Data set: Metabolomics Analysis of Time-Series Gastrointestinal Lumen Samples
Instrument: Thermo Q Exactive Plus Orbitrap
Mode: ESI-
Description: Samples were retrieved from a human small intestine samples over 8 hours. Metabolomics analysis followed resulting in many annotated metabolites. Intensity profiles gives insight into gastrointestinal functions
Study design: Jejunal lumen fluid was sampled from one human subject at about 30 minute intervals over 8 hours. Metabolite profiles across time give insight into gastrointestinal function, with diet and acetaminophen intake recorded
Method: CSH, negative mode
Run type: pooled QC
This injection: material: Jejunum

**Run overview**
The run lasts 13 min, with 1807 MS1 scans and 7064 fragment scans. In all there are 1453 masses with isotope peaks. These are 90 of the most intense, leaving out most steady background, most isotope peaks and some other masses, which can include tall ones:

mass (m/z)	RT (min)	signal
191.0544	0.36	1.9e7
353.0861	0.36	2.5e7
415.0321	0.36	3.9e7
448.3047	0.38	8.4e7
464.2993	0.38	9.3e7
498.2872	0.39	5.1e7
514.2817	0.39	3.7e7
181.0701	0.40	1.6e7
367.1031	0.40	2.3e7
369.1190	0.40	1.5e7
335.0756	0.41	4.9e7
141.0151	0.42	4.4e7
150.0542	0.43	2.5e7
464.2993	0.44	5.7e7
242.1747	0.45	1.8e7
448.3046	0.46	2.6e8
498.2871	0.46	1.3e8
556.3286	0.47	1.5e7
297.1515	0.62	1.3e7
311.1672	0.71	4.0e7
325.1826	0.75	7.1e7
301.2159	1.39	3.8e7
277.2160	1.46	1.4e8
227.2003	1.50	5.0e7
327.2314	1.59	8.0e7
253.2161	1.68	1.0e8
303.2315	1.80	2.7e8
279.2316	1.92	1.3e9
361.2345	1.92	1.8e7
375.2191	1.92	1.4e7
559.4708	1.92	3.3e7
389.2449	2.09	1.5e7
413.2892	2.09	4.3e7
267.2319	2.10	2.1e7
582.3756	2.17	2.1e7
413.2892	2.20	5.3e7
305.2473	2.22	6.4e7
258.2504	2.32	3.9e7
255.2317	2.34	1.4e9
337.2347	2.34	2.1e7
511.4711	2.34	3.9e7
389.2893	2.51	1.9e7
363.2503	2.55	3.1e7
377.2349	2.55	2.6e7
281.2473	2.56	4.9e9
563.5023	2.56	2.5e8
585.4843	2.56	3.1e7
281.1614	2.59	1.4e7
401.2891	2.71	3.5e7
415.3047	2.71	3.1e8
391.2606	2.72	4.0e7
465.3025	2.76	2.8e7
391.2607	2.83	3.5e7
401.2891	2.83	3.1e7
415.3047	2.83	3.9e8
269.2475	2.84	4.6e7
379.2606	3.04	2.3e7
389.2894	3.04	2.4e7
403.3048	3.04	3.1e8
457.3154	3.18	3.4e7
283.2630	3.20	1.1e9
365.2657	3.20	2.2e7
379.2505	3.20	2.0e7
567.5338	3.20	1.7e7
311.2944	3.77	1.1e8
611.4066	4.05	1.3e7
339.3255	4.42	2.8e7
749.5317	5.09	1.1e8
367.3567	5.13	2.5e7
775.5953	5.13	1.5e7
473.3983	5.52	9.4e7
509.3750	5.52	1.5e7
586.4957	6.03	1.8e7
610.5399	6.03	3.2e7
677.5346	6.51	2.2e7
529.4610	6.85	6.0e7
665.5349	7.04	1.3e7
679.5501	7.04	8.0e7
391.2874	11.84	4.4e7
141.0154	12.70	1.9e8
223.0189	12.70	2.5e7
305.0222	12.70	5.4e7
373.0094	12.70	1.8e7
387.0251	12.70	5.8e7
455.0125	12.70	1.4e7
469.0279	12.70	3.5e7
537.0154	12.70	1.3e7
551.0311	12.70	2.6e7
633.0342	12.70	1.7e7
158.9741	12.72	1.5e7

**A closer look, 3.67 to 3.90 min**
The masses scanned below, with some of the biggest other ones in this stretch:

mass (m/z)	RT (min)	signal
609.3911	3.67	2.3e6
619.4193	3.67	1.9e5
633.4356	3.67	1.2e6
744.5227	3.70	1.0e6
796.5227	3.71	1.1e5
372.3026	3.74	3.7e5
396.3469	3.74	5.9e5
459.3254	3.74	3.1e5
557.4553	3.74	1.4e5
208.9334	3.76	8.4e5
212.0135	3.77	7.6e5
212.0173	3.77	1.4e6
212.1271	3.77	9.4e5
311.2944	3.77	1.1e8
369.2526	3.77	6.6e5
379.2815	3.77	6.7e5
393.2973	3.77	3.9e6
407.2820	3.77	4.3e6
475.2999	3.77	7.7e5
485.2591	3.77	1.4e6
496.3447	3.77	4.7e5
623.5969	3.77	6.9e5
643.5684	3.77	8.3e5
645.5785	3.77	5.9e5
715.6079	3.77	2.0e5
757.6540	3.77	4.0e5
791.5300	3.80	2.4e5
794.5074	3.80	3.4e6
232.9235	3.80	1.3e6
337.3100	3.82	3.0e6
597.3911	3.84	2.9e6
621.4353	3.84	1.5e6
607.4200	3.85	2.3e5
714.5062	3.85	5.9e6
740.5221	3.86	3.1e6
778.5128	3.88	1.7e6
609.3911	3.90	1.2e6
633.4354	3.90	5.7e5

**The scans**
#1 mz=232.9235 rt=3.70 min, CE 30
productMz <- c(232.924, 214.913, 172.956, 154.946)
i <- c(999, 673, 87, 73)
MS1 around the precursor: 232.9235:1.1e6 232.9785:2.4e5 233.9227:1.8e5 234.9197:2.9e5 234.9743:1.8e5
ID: Reads as inorganic or metal-containing ion. Confidence 0.80.

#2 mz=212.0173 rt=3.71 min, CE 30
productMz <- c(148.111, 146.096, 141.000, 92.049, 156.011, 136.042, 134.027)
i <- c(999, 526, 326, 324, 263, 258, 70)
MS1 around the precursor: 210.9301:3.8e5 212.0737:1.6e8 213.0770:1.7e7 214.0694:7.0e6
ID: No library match. Formula: undetermined. The spectrum may be mixed.

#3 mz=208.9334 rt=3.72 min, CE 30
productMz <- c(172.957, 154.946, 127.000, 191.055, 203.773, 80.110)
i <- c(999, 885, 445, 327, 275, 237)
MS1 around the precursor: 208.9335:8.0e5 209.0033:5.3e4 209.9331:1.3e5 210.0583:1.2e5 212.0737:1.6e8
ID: Tentative composition C7H4Cl3O-. A better scan would help confirm this.

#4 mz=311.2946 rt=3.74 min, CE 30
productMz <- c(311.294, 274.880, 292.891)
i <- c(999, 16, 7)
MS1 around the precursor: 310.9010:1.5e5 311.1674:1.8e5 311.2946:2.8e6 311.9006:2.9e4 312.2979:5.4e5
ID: Tentative composition C20H39O2-.

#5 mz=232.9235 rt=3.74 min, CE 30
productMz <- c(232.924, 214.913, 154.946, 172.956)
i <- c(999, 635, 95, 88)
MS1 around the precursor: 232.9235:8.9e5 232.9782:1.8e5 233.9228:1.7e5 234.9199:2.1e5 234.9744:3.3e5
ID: Reads as inorganic or metal-containing ion. Confidence 0.80.

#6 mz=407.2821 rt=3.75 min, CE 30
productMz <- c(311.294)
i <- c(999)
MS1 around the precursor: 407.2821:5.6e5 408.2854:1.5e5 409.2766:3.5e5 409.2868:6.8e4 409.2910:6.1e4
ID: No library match. Ranked ion formulas (unconfirmed): C21H43O5S- 0.13.

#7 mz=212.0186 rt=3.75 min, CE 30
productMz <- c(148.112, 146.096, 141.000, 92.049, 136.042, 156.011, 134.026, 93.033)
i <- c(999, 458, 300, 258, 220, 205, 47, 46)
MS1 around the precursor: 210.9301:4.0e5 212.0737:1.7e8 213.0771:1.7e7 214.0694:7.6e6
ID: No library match. Formula: undetermined. The spectrum may be mixed.

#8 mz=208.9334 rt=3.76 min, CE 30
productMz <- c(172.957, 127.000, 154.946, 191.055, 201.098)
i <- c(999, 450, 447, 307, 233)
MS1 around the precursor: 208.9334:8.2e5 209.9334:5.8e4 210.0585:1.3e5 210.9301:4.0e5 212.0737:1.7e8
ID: Tentative composition C7H4Cl3O-. A better scan would help confirm this.

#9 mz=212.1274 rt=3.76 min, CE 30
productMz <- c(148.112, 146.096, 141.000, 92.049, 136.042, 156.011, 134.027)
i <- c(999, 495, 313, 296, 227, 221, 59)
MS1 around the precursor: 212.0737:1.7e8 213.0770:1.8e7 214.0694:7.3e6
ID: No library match. Formula: undetermined. Mass differences fit CH2O2 + H2O to 148.112. The spectrum may be mixed.

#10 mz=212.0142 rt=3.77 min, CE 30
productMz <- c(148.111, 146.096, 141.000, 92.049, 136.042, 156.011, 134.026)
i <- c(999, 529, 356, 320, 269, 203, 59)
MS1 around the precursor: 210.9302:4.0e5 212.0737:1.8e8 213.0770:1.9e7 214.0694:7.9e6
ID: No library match. Formula: undetermined. The spectrum may be mixed.

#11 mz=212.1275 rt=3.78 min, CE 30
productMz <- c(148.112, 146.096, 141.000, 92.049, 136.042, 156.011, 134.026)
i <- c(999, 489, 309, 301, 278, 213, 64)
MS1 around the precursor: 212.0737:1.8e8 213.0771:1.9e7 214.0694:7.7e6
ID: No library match. Formula: undetermined. Mass differences fit CH2O2 + H2O to 148.112. The spectrum may be mixed.

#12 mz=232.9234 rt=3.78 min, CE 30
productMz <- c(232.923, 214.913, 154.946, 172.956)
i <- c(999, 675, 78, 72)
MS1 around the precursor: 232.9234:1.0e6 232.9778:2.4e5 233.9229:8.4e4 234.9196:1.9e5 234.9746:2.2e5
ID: Reads as inorganic or metal-containing ion. Confidence 0.80.

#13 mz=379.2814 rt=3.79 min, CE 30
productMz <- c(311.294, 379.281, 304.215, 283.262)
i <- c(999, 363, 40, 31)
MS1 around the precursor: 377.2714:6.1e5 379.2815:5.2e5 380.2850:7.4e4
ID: Appears at about the same time as scan 4, and together they fit one molecule, C20H40O2, as [M-H]- there and [M-H+HCOONa]- here. So this ion is probably C21H40NaO4-.
Peak formulas, by exact mass: 379.281 C21H40NaO4- precursor | 311.294 C20H39O2- loss of CHNaO2

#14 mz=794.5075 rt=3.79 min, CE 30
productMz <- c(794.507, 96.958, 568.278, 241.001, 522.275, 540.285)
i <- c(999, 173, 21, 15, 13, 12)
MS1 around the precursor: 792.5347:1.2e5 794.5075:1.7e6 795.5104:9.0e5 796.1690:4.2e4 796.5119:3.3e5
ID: The ion is C40H76NO12S-.

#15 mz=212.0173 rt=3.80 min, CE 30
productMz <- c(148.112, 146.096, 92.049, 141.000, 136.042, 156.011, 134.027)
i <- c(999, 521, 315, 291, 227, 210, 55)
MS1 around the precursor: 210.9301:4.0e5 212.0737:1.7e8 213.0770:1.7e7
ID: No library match. Formula: undetermined. The spectrum may be mixed.

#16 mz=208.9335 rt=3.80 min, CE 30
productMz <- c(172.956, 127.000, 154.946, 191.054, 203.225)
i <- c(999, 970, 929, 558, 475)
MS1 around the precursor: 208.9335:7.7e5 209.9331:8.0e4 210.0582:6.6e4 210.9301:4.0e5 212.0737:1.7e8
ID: Tentative composition C7H4Cl3O-. A better scan would help confirm this.

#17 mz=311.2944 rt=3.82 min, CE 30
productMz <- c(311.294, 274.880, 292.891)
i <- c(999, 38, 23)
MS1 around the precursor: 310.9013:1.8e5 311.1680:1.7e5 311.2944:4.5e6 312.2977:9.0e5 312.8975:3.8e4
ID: Tentative composition C20H39O2-.

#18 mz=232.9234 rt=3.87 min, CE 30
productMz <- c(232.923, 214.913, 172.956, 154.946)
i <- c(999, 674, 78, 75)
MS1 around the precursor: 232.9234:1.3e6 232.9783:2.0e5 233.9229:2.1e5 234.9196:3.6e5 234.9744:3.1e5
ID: Reads as inorganic or metal-containing ion. Confidence 0.80.

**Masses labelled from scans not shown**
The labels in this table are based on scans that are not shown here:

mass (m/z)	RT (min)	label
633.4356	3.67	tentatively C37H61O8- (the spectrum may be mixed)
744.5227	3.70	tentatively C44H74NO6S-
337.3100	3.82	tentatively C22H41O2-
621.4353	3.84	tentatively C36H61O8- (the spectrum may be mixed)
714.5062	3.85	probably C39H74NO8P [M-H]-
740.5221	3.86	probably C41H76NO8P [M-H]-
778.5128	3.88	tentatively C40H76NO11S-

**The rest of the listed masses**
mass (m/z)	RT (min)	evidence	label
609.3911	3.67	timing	probably [M+Cl]- of the molecule that gives 633.4356 (tentatively C35H58O6)
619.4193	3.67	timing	probably [M+HCOO]- of the molecule that gives 633.4356 (tentatively C35H58O6)
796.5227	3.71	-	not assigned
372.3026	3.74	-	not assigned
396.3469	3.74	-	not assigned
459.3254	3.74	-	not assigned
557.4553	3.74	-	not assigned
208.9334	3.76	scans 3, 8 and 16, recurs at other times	tentatively C7H4Cl3O- (perhaps background, or a peak's tail)
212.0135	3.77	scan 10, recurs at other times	not assigned (perhaps background, or a peak's tail)
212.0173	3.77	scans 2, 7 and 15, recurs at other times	not assigned (perhaps background, or a peak's tail)
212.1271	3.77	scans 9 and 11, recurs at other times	not assigned (perhaps background, or a peak's tail)
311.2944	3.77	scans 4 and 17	tentatively C20H39O2-, which with 393.2973, 623.5969 and 645.5785 fits [M-H]- of C20H40O2
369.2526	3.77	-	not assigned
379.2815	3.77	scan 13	probably C21H42O4 [M+Na-2H]-
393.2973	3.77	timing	probably [M-H+CH3COONa]- of the molecule that gives 311.2944 (tentatively C20H40O2)
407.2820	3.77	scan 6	not assigned
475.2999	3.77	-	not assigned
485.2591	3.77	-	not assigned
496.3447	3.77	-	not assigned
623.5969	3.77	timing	probably [2M-H]- of the molecule that gives 311.2944 (tentatively C20H40O2)
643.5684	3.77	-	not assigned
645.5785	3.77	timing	probably [2M+Na-2H]- of the molecule that gives 311.2944 (tentatively C20H40O2)
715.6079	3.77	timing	probably [2M-H]- of the molecule that gives 379.2815 (C21H42O4)
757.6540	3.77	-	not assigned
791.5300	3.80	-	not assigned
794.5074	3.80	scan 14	probably C40H76NO12S-
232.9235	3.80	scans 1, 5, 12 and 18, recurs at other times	probably an inorganic or metal-containing ion (perhaps background, or a peak's tail)
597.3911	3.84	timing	probably [M+Cl]- of the molecule that gives 621.4353 (tentatively C34H58O6)
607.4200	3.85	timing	probably [M+HCOO]- of the molecule that gives 621.4353 (tentatively C34H58O6)
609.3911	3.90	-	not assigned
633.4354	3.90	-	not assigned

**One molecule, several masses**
- At 3.67 min, 3 masses probably come from one molecule, C35H58O6: 633.4356 [M+CH3COO]-, 619.4193 [M+HCOO]- and 609.3911 [M+Cl]-.
- At 3.77 min, 2 masses probably come from one molecule, C21H42O4: 379.2815 [M+Na-2H]- and 715.6079 [2M-H]-.
- At 3.77 min, 4 masses probably come from one molecule, C20H40O2: 311.2944 [M-H]-, 393.2973 [M-H+CH3COONa]-, 623.5969 [2M-H]- and 645.5785 [2M+Na-2H]-.
- At 3.84 min, 3 masses probably come from one molecule, C34H58O6: 621.4353 [M+CH3COO]-, 607.4200 [M+HCOO]- and 597.3911 [M+Cl]-.